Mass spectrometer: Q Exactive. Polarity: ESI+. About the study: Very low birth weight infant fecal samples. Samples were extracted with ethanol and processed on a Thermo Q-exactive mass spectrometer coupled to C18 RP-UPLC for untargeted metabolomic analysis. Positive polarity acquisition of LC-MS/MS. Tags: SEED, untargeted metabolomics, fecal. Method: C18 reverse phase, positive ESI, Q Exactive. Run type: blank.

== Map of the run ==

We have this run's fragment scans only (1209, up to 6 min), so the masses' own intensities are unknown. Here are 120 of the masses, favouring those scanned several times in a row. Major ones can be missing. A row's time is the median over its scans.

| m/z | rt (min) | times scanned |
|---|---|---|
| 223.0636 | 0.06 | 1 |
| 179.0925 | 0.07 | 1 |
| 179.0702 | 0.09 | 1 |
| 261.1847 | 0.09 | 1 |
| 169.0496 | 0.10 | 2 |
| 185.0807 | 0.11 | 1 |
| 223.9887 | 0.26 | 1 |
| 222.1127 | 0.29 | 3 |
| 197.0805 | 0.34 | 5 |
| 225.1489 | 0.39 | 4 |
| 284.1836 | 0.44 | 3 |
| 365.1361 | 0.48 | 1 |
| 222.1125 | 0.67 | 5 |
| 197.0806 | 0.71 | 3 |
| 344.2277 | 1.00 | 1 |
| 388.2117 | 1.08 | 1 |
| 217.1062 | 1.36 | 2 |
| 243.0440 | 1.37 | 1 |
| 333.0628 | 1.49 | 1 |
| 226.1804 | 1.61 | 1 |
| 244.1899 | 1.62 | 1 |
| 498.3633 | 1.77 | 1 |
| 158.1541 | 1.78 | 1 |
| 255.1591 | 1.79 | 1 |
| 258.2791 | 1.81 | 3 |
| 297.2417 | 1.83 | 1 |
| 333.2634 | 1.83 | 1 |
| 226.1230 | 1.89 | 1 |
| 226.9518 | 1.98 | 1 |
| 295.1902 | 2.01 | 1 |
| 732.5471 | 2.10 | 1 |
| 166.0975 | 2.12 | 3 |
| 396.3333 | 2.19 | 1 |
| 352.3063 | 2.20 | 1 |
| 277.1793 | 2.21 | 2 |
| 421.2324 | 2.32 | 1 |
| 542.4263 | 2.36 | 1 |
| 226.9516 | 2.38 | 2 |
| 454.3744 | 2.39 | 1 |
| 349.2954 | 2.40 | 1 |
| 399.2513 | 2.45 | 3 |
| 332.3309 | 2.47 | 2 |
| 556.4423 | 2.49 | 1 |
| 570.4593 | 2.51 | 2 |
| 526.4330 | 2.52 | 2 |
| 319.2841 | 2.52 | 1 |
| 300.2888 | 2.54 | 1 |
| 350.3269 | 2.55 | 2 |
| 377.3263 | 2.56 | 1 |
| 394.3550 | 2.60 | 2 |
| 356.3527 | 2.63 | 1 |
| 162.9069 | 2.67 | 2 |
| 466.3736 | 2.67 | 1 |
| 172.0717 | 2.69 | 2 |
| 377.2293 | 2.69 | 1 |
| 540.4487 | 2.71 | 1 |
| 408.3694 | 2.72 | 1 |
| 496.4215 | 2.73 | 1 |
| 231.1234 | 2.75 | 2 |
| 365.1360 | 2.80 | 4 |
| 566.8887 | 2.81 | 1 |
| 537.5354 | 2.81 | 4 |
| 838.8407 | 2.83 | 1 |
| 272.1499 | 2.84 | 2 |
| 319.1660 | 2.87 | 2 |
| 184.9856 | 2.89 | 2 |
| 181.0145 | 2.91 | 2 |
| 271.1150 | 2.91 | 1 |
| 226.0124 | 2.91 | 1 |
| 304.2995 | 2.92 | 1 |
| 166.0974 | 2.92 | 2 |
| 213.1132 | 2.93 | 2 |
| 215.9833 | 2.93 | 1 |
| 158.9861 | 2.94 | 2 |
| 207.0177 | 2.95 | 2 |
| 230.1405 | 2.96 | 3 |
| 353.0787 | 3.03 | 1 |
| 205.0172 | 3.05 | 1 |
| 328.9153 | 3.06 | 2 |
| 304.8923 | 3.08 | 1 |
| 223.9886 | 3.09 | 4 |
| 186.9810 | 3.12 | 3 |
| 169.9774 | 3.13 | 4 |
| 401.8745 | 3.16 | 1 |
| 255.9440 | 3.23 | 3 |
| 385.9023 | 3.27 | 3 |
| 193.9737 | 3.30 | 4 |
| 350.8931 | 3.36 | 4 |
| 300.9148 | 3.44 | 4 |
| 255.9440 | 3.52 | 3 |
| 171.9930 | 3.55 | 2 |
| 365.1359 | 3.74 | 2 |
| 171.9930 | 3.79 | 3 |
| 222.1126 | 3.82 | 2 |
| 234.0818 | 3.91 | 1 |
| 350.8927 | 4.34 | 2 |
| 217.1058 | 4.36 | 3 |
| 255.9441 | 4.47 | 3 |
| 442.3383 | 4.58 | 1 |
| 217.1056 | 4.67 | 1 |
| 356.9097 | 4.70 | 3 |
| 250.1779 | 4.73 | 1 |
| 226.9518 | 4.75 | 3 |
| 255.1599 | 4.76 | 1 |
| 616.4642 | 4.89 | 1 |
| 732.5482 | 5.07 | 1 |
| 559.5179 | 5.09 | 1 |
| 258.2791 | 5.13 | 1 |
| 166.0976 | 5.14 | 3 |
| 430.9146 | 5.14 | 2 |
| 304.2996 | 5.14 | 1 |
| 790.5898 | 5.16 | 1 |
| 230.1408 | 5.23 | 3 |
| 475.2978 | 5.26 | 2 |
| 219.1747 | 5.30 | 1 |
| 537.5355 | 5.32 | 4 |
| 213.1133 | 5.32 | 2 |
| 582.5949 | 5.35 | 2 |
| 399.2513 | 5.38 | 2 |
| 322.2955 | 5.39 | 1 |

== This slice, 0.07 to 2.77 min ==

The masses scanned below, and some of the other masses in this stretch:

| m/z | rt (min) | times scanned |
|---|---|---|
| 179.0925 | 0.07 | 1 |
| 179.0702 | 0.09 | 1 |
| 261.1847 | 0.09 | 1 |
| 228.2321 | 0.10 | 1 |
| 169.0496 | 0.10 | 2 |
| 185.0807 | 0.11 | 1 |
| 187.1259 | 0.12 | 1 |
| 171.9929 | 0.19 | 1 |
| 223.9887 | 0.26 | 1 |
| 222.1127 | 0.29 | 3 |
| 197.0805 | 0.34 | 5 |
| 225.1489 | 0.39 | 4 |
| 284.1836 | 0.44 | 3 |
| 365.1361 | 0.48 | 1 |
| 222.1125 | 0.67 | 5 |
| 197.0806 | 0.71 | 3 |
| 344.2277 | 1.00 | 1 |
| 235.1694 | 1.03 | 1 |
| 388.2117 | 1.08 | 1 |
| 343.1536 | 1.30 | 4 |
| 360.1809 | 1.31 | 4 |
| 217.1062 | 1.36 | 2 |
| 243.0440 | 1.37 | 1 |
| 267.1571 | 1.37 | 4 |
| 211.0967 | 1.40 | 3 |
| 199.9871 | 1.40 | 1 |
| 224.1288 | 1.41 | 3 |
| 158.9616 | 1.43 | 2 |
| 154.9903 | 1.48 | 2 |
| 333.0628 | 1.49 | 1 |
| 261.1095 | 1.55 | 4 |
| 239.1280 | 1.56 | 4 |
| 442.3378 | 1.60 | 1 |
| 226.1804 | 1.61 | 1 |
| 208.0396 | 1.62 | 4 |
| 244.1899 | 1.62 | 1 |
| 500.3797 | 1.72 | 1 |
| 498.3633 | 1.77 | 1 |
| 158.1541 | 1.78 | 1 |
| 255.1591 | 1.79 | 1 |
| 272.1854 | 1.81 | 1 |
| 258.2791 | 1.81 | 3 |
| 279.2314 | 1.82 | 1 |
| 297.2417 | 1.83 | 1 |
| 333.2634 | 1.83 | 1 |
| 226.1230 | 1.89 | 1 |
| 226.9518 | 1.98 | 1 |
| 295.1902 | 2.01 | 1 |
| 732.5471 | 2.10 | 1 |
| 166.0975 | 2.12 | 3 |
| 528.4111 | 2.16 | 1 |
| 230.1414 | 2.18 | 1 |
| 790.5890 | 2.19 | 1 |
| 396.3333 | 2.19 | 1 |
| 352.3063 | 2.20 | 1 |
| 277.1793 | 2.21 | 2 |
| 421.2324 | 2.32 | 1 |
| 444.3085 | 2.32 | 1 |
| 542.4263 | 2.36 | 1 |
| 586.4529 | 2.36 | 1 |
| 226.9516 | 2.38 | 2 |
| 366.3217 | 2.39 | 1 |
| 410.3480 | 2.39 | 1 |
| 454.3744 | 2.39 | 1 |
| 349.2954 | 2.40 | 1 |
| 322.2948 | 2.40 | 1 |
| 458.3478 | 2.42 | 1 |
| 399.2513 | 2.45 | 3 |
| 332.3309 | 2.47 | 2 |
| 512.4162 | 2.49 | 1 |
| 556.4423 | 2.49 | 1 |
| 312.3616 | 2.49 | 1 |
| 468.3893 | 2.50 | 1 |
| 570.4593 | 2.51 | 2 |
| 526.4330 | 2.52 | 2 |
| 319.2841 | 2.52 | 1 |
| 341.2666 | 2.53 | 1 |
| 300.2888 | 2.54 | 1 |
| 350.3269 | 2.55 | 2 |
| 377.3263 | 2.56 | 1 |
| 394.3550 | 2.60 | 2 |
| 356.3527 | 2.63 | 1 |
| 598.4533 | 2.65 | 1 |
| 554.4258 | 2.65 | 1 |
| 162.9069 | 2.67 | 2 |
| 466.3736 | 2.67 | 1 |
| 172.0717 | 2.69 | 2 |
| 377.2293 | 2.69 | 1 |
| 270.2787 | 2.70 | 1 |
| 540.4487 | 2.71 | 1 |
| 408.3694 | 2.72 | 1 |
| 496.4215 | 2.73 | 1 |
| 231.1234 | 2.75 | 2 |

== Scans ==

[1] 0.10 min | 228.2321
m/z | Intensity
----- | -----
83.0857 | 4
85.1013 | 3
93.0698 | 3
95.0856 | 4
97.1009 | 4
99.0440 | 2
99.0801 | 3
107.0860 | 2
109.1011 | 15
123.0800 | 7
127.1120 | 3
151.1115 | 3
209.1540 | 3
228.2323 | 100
Ion formula C14H30NO+; adduct and structure open. (p = 0.98). Class: Fatty Acyls.
Annotated peaks: 228.2323 C14H30NO+ precursor; 127.1120 C8H15O+; 109.1011 C8H13+; 107.0860 C8H11+; 99.0801 C6H11O+; 97.1009 C7H13+; 95.0856 C7H11+; 93.0698 C7H9+; 85.1013 C6H13+; 83.0857 C6H11+

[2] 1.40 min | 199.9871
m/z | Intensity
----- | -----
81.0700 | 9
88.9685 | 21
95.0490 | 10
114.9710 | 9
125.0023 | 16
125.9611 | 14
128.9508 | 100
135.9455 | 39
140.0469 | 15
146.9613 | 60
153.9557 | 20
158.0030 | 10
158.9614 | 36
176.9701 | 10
Likely inorganic or metal-containing ion. (p = 0.80)

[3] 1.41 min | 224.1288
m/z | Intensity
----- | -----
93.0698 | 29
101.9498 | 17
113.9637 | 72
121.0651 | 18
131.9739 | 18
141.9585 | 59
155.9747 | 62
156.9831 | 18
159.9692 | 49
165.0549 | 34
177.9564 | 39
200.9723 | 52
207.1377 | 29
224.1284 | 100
Best ion formula, uncertain: C12H18NO3+. A better scan would help confirm this. Some main peaks are unassigned, so the spectrum may be mixed.

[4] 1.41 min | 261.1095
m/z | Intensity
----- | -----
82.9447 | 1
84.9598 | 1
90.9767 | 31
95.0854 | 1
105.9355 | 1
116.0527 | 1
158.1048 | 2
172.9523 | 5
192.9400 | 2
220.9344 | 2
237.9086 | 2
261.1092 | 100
Ion formula C13H18NaO4+; adduct and structure open. This ion alone may not settle the call.

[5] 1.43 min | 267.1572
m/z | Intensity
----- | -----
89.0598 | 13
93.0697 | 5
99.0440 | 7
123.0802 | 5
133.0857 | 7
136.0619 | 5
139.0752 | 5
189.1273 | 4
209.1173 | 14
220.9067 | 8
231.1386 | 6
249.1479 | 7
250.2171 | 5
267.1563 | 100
Best ion formula, uncertain: C13H24NaO4+. A better scan would help confirm this. (p = 0.64).
Annotated peaks: 267.1563 C13H24NaO4+ precursor; 249.1479 C13H22NaO3+ (H2O lost); 189.1273 C13H17O+; 139.0752 C8H11O2+; 133.0857 C6H13O3+; 123.0802 C8H11O+; 99.0440 C5H7O2+; 93.0697 C7H9+; 89.0598 C4H9O2+

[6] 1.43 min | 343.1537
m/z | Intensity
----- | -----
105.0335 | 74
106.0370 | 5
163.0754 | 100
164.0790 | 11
[M+H]+ of C20H22O5; best candidate, uncertain: Di(propylene glycol) dibenzoate, CC(COCC(C)OC(=O)c1ccccc1)OC(=O)c1ccccc1. (p = 0.61).
Annotated peaks: 163.0754 C10H11O2+; 105.0335 C7H5O+
Structure candidates for C20H22O5 [M+H]+, most likely first: Di(propylene glycol) dibenzoate, CC(COCC(C)OC(=O)c1ccccc1)OC(=O)c1ccccc1 61%; 2-(2-benzoyloxypropoxy)propyl benzoate, CC(COC(=O)c1ccccc1)OCC(C)OC(=O)c1ccccc1 11%; 3-(3-benzoyloxypropoxy)propyl benzoate, O=C(OCCCOCCCOC(=O)c1ccccc1)c1ccccc1 10%; 2-(1-benzoyloxypropan-2-yloxy)propyl benzoate, CC(COC(=O)c1ccccc1)OC(C)COC(=O)c1ccccc1 9%; something else 9%

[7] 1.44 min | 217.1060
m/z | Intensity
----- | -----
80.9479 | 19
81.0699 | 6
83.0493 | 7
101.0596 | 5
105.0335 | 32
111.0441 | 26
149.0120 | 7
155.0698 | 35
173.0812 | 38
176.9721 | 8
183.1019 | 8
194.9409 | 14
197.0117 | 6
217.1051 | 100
Fragments with one fitting formula: 81.0699 C6H9+. Candidate ion formulas, none certain: C10H17O5+ 0.17. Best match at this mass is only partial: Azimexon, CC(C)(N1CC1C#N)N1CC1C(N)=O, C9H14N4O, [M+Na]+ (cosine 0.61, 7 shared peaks).

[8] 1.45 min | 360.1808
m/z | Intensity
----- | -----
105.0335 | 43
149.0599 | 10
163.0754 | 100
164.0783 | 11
[M+NH4]+ of C20H22O5; best candidate, uncertain: Di(propylene glycol) dibenzoate, CC(COCC(C)OC(=O)c1ccccc1)OC(=O)c1ccccc1. (p = 0.63).
Annotated peaks: 163.0754 C10H11O2+; 149.0599 C9H9O2+; 105.0335 C7H5O+
Structure candidates for C20H22O5 [M+NH4]+, most likely first: Di(propylene glycol) dibenzoate, CC(COCC(C)OC(=O)c1ccccc1)OC(=O)c1ccccc1 63%; 2-(2-benzoyloxypropoxy)propyl benzoate, CC(COC(=O)c1ccccc1)OCC(C)OC(=O)c1ccccc1 14%; 2-(1-benzoyloxypropan-2-yloxy)propyl benzoate, CC(COC(=O)c1ccccc1)OC(C)COC(=O)c1ccccc1 6%; 3-(3-benzoyloxypropoxy)propyl benzoate, O=C(OCCCOCCCOC(=O)c1ccccc1)c1ccccc1 4%; something else 13%

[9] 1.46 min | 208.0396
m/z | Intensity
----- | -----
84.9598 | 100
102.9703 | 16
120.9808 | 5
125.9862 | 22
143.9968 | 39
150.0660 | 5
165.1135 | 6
Reads as calcium adduct ion (CaC7H10N3O2+). (p = 0.80)

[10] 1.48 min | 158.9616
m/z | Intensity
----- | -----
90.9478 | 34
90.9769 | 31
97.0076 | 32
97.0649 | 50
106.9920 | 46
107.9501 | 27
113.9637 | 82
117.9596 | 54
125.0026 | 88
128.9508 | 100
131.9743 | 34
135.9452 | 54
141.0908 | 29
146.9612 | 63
Likely salt cluster ion. (p = 0.80)

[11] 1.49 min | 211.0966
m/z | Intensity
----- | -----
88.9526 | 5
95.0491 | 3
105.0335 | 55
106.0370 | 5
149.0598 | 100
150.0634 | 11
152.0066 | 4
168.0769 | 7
[M+H]+ of C11H14O4; best candidate, uncertain: 2-(2-Hydroxyethoxy)ethyl benzoate, O=C(OCCOCCO)c1ccccc1. (p = 0.61).
Annotated peaks: 149.0598 C9H9O2+ (C2H6O2 lost); 105.0335 C7H5O+
Structure candidates for C11H14O4 [M+H]+, most likely first: 2-(2-Hydroxyethoxy)ethyl benzoate, O=C(OCCOCCO)c1ccccc1 61%; something else 39%

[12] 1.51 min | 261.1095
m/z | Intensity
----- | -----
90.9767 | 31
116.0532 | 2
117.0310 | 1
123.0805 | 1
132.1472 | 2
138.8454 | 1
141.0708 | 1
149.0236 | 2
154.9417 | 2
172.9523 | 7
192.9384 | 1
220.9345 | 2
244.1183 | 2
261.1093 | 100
Ion formula C13H18NaO4+; adduct and structure open. This ion alone may not settle the call.

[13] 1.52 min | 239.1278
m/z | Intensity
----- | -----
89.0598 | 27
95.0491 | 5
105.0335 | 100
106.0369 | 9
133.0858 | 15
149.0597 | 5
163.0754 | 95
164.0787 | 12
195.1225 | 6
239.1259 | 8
Ion C13H19O4+, likely [M+H]+ of C13H18O4; structure open. A better scan would help confirm this. (p = 0.92).
Annotated peaks: 239.1259 C13H19O4+ precursor; 163.0754 C10H11O2+ (C3H8O2 lost); 149.0597 C9H9O2+ (C4H10O2 lost); 133.0858 C6H13O3+; 105.0335 C7H5O+; 95.0491 C6H7O+; 89.0598 C4H9O2+
Structure candidates for C13H18O4 [M+H]+, most likely first: 2-[2-(2-methoxyethoxy)ethoxy]-1-phenylethanone, COCCOCCOCC(=O)c1ccccc1 12%; 1-(2-hydroxypropoxy)propan-2-yl benzoate, CC(O)COCC(C)OC(=O)c1ccccc1 8%; something else 80%

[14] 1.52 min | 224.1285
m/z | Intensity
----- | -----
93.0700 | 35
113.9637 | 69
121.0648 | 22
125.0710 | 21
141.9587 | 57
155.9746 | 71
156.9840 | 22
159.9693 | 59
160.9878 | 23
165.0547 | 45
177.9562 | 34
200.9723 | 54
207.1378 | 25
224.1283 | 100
Best ion formula, uncertain: C12H18NO3+. A better scan would help confirm this. Some main peaks are unassigned, so the spectrum may be mixed.

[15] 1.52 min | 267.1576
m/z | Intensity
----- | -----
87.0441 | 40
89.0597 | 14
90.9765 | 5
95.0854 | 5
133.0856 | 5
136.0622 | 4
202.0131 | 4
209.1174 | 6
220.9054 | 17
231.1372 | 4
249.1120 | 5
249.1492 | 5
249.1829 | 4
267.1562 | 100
Losses from the precursor: 2 H2O to 231.1372. Fragments with one fitting formula: 95.0854 C7H11+, 89.0597 C4H9O2+, 87.0441 C4H7O2+.

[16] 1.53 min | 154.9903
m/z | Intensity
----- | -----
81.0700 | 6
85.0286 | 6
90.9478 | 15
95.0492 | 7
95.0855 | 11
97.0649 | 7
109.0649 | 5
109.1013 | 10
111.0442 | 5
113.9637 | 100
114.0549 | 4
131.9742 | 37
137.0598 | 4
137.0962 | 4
Reads as iron adduct ion (FeC4H7N2O+). (p = 0.92)

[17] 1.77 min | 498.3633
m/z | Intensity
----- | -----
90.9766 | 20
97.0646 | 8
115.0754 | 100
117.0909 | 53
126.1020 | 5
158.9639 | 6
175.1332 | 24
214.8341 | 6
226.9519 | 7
Ion C24H52NO9+, likely [M+NH4]+ of C24H48O9; structure open. (p = 0.89).
Annotated peaks: 175.1332 C9H19O3+; 117.0909 C6H13O2+; 115.0754 C6H11O2+; 97.0646 C6H9O+

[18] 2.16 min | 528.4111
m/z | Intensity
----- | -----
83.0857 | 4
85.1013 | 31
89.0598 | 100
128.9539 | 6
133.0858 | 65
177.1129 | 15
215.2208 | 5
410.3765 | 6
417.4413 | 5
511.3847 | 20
Ion C26H58NO9+, likely [M+NH4]+ of C26H54O9; structure open. (p = 0.94).
Annotated peaks: 511.3847 C26H55O9+ (NH3 lost); 177.1129 C8H17O4+; 133.0858 C6H13O3+; 89.0598 C4H9O2+; 85.1013 C6H13+; 83.0857 C6H11+
Structure candidates for C26H54O9 [M+NH4]+, most likely first: CCCCCCCCCCOCCOCCOCCOCCOCCOCCOCCOCCO 47%; CC(C)CCCCCCCOCCOCCOCCOCCOCCOCCOCCOCCO 8%; CCCCCC(CCC)COCCOCCOCCOCCOCCOCCOCCOCCO 4%; something else 41%

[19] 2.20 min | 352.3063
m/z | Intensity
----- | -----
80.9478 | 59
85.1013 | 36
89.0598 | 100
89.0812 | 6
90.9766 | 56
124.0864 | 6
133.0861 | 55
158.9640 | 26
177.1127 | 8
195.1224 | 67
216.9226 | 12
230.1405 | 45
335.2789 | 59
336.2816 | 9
Ion C18H42NO5+, likely [M+NH4]+ of C18H38O5; structure open. (p = 0.73).
Annotated peaks: 335.2789 C18H39O5+ (NH3 lost); 195.1224 C8H19O5+; 85.1013 C6H13+
Structure candidates for C18H38O5 [M+NH4]+, most likely first: 2-[2-[2-(2-decoxyethoxy)ethoxy]ethoxy]ethanol, CCCCCCCCCCOCCOCCOCCOCCO 12%; 2-[2-[2-[2-(8-methylnonoxy)ethoxy]ethoxy]ethoxy]ethanol, CC(C)CCCCCCCOCCOCCOCCOCCO 8%; 2-[2-[2-[2-(5-methylnonoxy)ethoxy]ethoxy]ethoxy]ethanol, CCCCC(C)CCCCOCCOCCOCCOCCO 6%; something else 74%

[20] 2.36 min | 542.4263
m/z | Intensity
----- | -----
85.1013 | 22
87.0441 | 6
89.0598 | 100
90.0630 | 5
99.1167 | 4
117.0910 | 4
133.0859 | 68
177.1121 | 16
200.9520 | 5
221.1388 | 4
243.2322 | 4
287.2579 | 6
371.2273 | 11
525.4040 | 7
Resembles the [M+NH4]+ spectrum of Polidocanol (CCCCCCCCCCCCOCCOCCOCCOCCOCCOCCOCCOCCOCCO, m/z 600.4681); the precursor differs by -C3H6O. Ion C27H60NO9+, neutral C27H56O9. The formula is firmer than the structure.
Annotated peaks: 371.2273 C16H35O9+; 243.2322 C15H31O2+; 221.1388 C10H21O5+; 177.1121 C8H17O4+; 133.0859 C6H13O3+; 117.0910 C6H13O2+; 99.1167 C7H15+; 89.0598 C4H9O2+; 87.0441 C4H7O2+; 85.1013 C6H13+

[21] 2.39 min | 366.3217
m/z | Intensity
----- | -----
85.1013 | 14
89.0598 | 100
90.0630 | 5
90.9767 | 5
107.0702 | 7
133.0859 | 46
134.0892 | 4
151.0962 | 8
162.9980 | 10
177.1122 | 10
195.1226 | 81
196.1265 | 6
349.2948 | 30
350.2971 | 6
Tentatively 2-[2-[2-(2-undecoxyethoxy)ethoxy]ethoxy]ethanol, CCCCCCCCCCCOCCOCCOCCOCCO or a related isomer (C19H40O5, [M+NH4]+). (p = 0.51).
Annotated peaks: 349.2948 C19H41O5+ (NH3 lost); 195.1226 C8H19O5+; 151.0962 C6H15O4+; 107.0702 C4H11O3+; 85.1013 C6H13+
Structure candidates for C19H40O5 [M+NH4]+, most likely first: 2-[2-[2-(2-undecoxyethoxy)ethoxy]ethoxy]ethanol, CCCCCCCCCCCOCCOCCOCCOCCO 31%; something else 69%

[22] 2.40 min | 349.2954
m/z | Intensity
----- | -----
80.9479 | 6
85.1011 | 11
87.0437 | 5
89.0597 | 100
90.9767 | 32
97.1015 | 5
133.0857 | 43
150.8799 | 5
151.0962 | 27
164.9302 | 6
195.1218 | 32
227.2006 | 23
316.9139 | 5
Appears at about the same time as scan 21, and together they fit one molecule, C19H40O5, as [M+NH4]+ there and [M+H]+ here. The ion is then C19H41O5+.
Annotated peaks: 195.1218 C8H19O5+; 151.0962 C6H15O4+; 97.1015 C7H13+; 87.0437 C4H7O2+; 85.1011 C6H13+

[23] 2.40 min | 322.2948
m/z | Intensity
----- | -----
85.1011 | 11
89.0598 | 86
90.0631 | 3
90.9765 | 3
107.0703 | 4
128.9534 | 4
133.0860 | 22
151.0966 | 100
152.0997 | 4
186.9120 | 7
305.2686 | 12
Ion C17H40NO4+, likely [M+NH4]+ of C17H36O4; structure open. (p = 0.99). Class: Organooxygen compounds.
Annotated peaks: 305.2686 C17H37O4+ (NH3 lost); 151.0966 C6H15O4+; 85.1011 C6H13+
Structure candidates for C17H36O4 [M+NH4]+, most likely first: 2-[2-(2-undecoxyethoxy)ethoxy]ethanol, CCCCCCCCCCCOCCOCCOCCO 51%; 2-[2-[2-(9-methyldecoxy)ethoxy]ethoxy]ethanol, CC(C)CCCCCCCCOCCOCCOCCO 7%; something else 42%

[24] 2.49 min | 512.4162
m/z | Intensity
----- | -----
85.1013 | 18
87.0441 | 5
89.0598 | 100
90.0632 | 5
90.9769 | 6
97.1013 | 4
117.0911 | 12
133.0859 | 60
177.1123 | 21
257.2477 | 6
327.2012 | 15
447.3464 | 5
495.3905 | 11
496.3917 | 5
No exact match. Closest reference: Polidocanol, CCCCCCCCCCCCOCCOCCOCCOCCOCCOCCOCCOCCOCCO ([M+NH4]+ 600.4681), shifted by -88.0524 (-C4H8O2). So [M+NH4]+ of C26H54O8. The scaffold is a hypothesis.
Annotated peaks: 495.3905 C26H55O8+ (NH3 lost); 327.2012 C14H31O8+; 257.2477 C16H33O2+; 177.1123 C8H17O4+; 133.0859 C6H13O3+; 117.0911 C6H13O2+; 97.1013 C7H13+; 89.0598 C4H9O2+; 87.0441 C4H7O2+; 85.1013 C6H13+

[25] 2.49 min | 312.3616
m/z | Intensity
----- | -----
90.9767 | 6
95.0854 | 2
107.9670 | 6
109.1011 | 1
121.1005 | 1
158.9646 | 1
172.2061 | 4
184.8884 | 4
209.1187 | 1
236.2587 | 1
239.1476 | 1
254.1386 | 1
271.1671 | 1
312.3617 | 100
Fragments with one fitting formula: 172.2061 C11H26N+, 109.1011 C8H13+, 95.0854 C7H11+.

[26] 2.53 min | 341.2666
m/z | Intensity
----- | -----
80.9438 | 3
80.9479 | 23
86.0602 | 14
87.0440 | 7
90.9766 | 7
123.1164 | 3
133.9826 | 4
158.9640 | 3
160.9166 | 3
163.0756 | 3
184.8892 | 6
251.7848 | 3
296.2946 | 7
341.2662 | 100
Ion formula C18H38NaO4+; adduct and structure open. This ion alone may not settle the call.

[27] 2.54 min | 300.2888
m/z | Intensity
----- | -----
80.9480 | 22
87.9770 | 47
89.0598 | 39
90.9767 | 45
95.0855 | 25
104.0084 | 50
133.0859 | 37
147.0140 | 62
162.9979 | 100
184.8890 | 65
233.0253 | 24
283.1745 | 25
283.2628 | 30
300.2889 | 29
Ion formula C18H38NO2+; adduct and structure open. Some main peaks are unassigned, so the spectrum may be mixed.

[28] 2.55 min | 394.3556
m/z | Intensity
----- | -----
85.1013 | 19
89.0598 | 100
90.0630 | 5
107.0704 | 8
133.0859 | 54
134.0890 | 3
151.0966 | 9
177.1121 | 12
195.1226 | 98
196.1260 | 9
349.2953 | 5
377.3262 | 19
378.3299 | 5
Ion C21H48NO5+, likely [M+NH4]+ of C21H44O5; structure open. (p = 0.97). Class: Organooxygen compounds.
Annotated peaks: 377.3262 C21H45O5+ (NH3 lost); 349.2953 C19H41O5+ (C2H7N lost); 195.1226 C8H19O5+; 151.0966 C6H15O4+; 107.0704 C4H11O3+; 85.1013 C6H13+

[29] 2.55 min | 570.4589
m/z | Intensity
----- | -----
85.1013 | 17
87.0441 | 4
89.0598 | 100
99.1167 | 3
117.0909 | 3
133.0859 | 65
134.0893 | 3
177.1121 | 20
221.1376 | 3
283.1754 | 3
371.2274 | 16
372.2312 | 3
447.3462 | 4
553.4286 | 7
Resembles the [M+NH4]+ spectrum of Polidocanol (CCCCCCCCCCCCOCCOCCOCCOCCOCCOCCOCCOCCOCCO, m/z 600.4681); the precursor differs by -CH2O. So [M+NH4]+ of C29H60O9. The formula is firmer than the structure.
Annotated peaks: 553.4286 C29H61O9+ (NH3 lost); 371.2274 C16H35O9+; 283.1754 C12H27O7+; 221.1376 C10H21O5+; 177.1121 C8H17O4+; 133.0859 C6H13O3+; 117.0909 C6H13O2+; 99.1167 C7H15+; 89.0598 C4H9O2+; 87.0441 C4H7O2+; 85.1013 C6H13+

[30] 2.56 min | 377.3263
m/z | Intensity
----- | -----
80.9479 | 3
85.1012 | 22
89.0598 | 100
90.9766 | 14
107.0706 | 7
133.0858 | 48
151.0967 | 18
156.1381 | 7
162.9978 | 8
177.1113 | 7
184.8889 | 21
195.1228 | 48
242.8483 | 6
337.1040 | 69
Elutes with scan 28, and the two masses fit one molecule, C21H44O5, as [M+NH4]+ there and [M+H]+ here. The ion is then C21H45O5+.
Annotated peaks: 195.1228 C8H19O5+; 151.0967 C6H15O4+; 107.0706 C4H11O3+; 85.1012 C6H13+
Structure candidates for C21H44O5 [M+H]+, most likely first: 2-[2-[2-(2-tridecoxyethoxy)ethoxy]ethoxy]ethanol, CCCCCCCCCCCCCOCCOCCOCCOCCO 46%; 2-[2-[2-[2-(11-methyldodecoxy)ethoxy]ethoxy]ethoxy]ethanol, CC(C)CCCCCCCCCCOCCOCCOCCOCCO 3%; something else 51%

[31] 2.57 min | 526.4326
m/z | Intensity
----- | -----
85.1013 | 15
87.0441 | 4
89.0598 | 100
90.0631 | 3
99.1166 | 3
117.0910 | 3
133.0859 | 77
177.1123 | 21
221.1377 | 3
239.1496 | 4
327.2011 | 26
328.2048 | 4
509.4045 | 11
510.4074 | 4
Ion C27H60NO8+, likely [M+NH4]+ of C27H56O8; structure open. (p = 0.97).
Annotated peaks: 509.4045 C27H57O8+ (NH3 lost); 327.2011 C14H31O8+; 87.0441 C4H7O2+; 85.1013 C6H13+
Structure candidates for C27H56O8 [M+NH4]+, most likely first: CCCCCCCCCCCCCOCCOCCOCCOCCOCCOCCOCCO 19%; CCCCCCCCCCCC(C)OCCOCCOCCOCCOCCOCCOCCO (in silico) 10%; something else 71%

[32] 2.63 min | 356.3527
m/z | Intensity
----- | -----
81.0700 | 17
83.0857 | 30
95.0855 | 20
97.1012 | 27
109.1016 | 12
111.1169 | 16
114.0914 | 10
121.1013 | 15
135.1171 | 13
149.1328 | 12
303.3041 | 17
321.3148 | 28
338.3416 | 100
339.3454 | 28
Ion formula C22H46NO2+; adduct and structure open. (p = 1.00).
Annotated peaks: 338.3416 C22H44NO+ (H2O lost); 321.3148 C22H41O+ (H2O + NH3 lost); 303.3041 C22H39+ (2 H2O + NH3 lost); 149.1328 C11H17+; 135.1171 C10H15+; 121.1013 C9H13+; 114.0914 C6H12NO+; 111.1169 C8H15+; 109.1016 C8H13+; 97.1012 C7H13+; 95.0855 C7H11+; 83.0857 C6H11+; 81.0700 C6H9+

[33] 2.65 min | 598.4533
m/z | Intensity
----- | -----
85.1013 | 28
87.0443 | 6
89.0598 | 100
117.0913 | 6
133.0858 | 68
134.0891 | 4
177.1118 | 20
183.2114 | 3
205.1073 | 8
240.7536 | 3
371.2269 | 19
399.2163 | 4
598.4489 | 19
Ion C30H64NO10+, likely [M+NH4]+ of C30H60O10; structure open. (p = 0.97). Class: Carboxylic acids and derivatives.
Annotated peaks: 598.4489 C30H64NO10+ precursor; 371.2269 C16H35O9+; 205.1073 C9H17O5+; 177.1118 C8H17O4+; 133.0858 C6H13O3+; 117.0913 C6H13O2+; 89.0598 C4H9O2+; 87.0443 C4H7O2+; 85.1013 C6H13+
Structure candidates for C30H60O10 [M+NH4]+, most likely first: CCCCCCCCCCCCCC(=O)OCCOCCOCCOCCOCCOCCOCCOCCO 22%; something else 78%

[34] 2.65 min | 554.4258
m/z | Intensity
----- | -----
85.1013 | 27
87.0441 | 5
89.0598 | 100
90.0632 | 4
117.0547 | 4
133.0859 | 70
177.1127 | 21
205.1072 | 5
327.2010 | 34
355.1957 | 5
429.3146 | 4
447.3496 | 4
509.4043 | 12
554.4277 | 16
Ion C28H60NO9+, likely [M+NH4]+ of C28H56O9; structure open. (p = 0.94).
Annotated peaks: 554.4277 C28H60NO9+ precursor; 509.4043 C27H57O8+ (CH3NO lost); 355.1957 C15H31O9+; 327.2010 C14H31O8+; 205.1072 C9H17O5+; 177.1127 C8H17O4+; 133.0859 C6H13O3+; 89.0598 C4H9O2+; 87.0441 C4H7O2+; 85.1013 C6H13+
Structure candidates for C28H56O9 [M+NH4]+, most likely first: CCCCCCCCCCCCCOCCOCCOCCOCCOCCOCCOCCOC=O (in silico) 14%; something else 86%

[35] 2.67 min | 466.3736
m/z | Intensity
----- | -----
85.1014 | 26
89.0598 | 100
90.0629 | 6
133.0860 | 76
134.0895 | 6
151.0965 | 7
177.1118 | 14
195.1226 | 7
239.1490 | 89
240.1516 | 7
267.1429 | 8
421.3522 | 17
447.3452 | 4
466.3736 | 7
Ion C24H52NO7+, likely [M+NH4]+ of C24H48O7; structure open. (p = 0.96).
Annotated peaks: 466.3736 C24H52NO7+ precursor; 421.3522 C23H49O6+ (CH3NO lost); 267.1429 C11H23O7+; 239.1490 C10H23O6+; 195.1226 C8H19O5+; 151.0965 C6H15O4+; 85.1014 C6H13+

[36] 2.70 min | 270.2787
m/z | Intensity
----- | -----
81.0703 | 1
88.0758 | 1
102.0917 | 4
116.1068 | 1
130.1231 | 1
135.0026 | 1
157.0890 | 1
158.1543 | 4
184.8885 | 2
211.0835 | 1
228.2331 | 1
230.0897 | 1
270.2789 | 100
Ion C17H36NO+, likely [M+H]+ of C17H35NO; structure open. (p = 0.96).
Annotated peaks: 270.2789 C17H36NO+ precursor; 228.2331 C14H30NO+ (C3H6 lost); 158.1543 C9H20NO+; 130.1231 C7H16NO+; 116.1068 C6H14NO+; 102.0917 C5H12NO+; 88.0758 C4H10NO+; 81.0703 C6H9+
Structure candidates for C17H35NO [M+H]+, most likely first: N-octylnonanamide, CCCCCCCCNC(=O)CCCCCCCC 36%; 7-methyl-N-octyloctanamide, CCCCCCCCNC(=O)CCCCCC(C)C 16%; N-dodecylpentanamide, CCCCCCCCCCCCNC(=O)CCCC 12%; something else 36%

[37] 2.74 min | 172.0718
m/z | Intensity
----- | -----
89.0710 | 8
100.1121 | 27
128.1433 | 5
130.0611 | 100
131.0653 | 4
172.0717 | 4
Ion C6H10N3O3+, likely [M+H]+ of C6H9N3O3; structure open. (p = 0.92).
Annotated peaks: 172.0717 C6H10N3O3+ precursor; 130.0611 C4H8N3O2+ (C2H2O lost); 89.0710 C3H9N2O+ (C3HNO2 lost)

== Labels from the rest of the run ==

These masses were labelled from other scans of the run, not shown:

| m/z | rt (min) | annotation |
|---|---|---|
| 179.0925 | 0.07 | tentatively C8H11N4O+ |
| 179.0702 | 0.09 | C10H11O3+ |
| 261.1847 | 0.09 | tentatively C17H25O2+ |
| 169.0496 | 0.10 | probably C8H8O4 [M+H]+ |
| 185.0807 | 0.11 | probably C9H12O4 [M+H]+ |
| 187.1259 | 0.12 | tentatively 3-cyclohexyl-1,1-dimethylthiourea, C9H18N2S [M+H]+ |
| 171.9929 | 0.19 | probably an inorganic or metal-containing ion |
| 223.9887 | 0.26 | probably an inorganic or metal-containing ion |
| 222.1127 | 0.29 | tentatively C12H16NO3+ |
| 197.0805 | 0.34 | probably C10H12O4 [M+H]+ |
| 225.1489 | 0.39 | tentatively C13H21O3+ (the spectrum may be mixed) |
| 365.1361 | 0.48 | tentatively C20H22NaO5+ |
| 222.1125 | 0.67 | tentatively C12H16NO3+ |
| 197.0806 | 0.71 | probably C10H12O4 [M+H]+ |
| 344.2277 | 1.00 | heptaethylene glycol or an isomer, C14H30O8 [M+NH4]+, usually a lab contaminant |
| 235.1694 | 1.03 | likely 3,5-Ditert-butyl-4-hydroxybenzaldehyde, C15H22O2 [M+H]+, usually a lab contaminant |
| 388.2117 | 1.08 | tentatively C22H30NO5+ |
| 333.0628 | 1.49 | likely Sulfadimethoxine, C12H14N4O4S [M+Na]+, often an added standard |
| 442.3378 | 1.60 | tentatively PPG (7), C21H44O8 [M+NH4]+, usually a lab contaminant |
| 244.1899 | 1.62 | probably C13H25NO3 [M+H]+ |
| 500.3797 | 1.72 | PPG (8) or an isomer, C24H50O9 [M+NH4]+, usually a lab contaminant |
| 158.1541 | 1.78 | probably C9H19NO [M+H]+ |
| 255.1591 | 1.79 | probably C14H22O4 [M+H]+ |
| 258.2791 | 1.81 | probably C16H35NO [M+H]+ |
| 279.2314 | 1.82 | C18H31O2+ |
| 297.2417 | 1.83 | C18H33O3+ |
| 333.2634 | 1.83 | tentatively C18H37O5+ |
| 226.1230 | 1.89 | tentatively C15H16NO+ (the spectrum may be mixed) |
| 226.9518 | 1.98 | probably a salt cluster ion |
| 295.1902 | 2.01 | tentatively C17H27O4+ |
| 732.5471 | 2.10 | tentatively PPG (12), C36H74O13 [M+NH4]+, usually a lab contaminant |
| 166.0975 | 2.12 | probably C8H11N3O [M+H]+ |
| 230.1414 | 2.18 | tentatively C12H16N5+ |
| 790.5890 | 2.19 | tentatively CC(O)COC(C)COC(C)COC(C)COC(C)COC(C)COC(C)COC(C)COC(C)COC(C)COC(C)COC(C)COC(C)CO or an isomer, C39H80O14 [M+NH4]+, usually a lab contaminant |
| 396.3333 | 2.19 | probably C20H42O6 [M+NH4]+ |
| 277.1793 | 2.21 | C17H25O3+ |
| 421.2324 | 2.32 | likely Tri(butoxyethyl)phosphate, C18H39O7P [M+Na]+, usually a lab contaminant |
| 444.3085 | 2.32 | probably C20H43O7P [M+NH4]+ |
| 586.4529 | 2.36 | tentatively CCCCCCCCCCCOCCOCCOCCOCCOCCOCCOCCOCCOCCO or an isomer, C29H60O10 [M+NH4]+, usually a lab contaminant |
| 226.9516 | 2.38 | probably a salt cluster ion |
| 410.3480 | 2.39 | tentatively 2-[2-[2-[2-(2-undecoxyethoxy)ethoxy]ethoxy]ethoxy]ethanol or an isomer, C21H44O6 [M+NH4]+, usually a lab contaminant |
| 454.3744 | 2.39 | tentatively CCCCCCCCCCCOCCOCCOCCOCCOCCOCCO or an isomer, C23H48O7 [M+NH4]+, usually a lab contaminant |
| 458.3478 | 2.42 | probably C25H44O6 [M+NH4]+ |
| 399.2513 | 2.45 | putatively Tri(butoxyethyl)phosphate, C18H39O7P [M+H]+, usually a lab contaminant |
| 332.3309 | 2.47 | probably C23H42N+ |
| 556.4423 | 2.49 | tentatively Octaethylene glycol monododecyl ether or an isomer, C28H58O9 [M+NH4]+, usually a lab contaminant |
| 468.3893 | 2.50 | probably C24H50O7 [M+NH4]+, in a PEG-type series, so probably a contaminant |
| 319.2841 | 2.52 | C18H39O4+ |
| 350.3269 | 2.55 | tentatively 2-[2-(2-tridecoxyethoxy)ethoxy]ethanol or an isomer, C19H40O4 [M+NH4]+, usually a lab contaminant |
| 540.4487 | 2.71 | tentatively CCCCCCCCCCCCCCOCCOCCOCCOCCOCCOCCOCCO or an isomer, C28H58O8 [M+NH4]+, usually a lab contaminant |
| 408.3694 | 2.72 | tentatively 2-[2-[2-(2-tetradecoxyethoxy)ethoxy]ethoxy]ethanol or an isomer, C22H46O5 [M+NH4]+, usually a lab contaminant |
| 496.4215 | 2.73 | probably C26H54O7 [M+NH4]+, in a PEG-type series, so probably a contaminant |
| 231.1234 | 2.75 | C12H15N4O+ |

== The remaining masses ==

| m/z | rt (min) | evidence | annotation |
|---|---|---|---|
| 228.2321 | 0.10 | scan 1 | C14H30NO+ |
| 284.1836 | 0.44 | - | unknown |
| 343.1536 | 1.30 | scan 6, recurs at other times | tentatively Di(propylene glycol) dibenzoate, C20H22O5 [M+H]+, usually a lab contaminant (perhaps background, or a peak's tail) |
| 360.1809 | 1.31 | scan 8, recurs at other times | tentatively Di(propylene glycol) dibenzoate, C20H22O5 [M+NH4]+, usually a lab contaminant (perhaps background, or a peak's tail) |
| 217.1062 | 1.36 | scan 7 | unknown |
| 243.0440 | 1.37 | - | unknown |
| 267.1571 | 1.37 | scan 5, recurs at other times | tentatively C13H24NaO4+ (perhaps background, or a peak's tail) |
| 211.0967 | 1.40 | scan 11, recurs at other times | tentatively 2-(2-Hydroxyethoxy)ethyl benzoate, C11H14O4 [M+H]+, usually a lab contaminant (perhaps background, or a peak's tail) |
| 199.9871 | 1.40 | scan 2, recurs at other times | probably an inorganic or metal-containing ion (perhaps background, or a peak's tail) |
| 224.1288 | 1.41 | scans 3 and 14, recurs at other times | tentatively C12H18NO3+ (the spectrum may be mixed) (perhaps background, or a peak's tail) |
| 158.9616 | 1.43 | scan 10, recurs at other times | probably a salt cluster ion (perhaps background, or a peak's tail) |
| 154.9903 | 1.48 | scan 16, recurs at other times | probably an iron adduct ion (perhaps background, or a peak's tail) |
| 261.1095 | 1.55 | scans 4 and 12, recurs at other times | probably C13H18NaO4+ (perhaps background, or a peak's tail) |
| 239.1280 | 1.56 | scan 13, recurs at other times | probably C13H18O4 [M+H]+ (perhaps background, or a peak's tail) |
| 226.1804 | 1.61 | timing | probably [M+H-H2O]+ of the molecule that gives 244.1899 (C13H25NO3) |
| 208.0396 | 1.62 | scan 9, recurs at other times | probably a calcium adduct ion (perhaps background, or a peak's tail) |
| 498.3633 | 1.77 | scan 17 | probably C24H48O9 [M+NH4]+ |
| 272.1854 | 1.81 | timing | probably [M+NH4]+ of the molecule that gives 255.1591 (C14H22O4) |
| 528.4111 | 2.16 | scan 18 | probably C26H54O9 [M+NH4]+ |
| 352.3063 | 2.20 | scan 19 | probably C18H38O5 [M+NH4]+ |
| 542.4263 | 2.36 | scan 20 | probably C27H56O9 [M+NH4]+ |
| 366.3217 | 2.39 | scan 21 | tentatively 2-[2-[2-(2-undecoxyethoxy)ethoxy]ethoxy]ethanol or an isomer, C19H40O5 [M+NH4]+, usually a lab contaminant |
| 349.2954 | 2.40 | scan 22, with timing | probably [M+H]+ of the molecule that gives 366.3217 (C19H40O5), usually a lab contaminant |
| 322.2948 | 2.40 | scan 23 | probably C17H36O4 [M+NH4]+ |
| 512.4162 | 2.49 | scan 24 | probably C26H54O8 [M+NH4]+, in a PEG-type series, so probably a contaminant |
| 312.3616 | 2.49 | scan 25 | unknown |
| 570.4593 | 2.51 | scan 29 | probably C29H60O9 [M+NH4]+, in a PEG-type series, so probably a contaminant |
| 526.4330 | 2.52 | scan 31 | probably C27H56O8 [M+NH4]+, in a PEG-type series, so probably a contaminant |
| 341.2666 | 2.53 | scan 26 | probably C18H38NaO4+ |
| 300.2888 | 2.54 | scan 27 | probably C18H38NO2+ (the spectrum may be mixed) |
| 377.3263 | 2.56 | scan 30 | probably C21H44O5 [M+H]+ |
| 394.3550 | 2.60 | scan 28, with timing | probably [M+NH4]+ of the molecule that gives 377.3263 (C21H44O5) |
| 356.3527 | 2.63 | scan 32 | C22H46NO2+ |
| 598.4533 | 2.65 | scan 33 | probably C30H60O10 [M+NH4]+, in a PEG-type series, so probably a contaminant |
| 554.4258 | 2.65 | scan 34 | probably C28H56O9 [M+NH4]+, in a PEG-type series, so probably a contaminant |
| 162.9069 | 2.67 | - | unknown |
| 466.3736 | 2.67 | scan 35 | probably C24H48O7 [M+NH4]+, in a PEG-type series, so probably a contaminant |
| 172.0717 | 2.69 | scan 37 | probably C6H9N3O3 [M+H]+ |
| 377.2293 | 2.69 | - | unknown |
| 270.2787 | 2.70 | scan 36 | probably C17H35NO [M+H]+ |

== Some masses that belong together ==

- At 1.62 min, 2 masses probably come from one molecule, C13H25NO3: 244.1899 [M+H]+ and 226.1804 [M+H-H2O]+.
- At 1.79 min, 2 masses probably come from one molecule, C14H22O4: 255.1591 [M+H]+ and 272.1854 [M+NH4]+.
- At 2.39 min, 2 masses probably come from one molecule, tentatively 2-[2-[2-(2-undecoxyethoxy)ethoxy]ethoxy]ethanol or an isomer (C19H40O5), usually a lab contaminant: 366.3217 [M+NH4]+ and 349.2954 [M+H]+.
- At 2.56 min, 2 masses probably come from one molecule, C21H44O5: 377.3263 [M+H]+ and 394.3550 [M+NH4]+.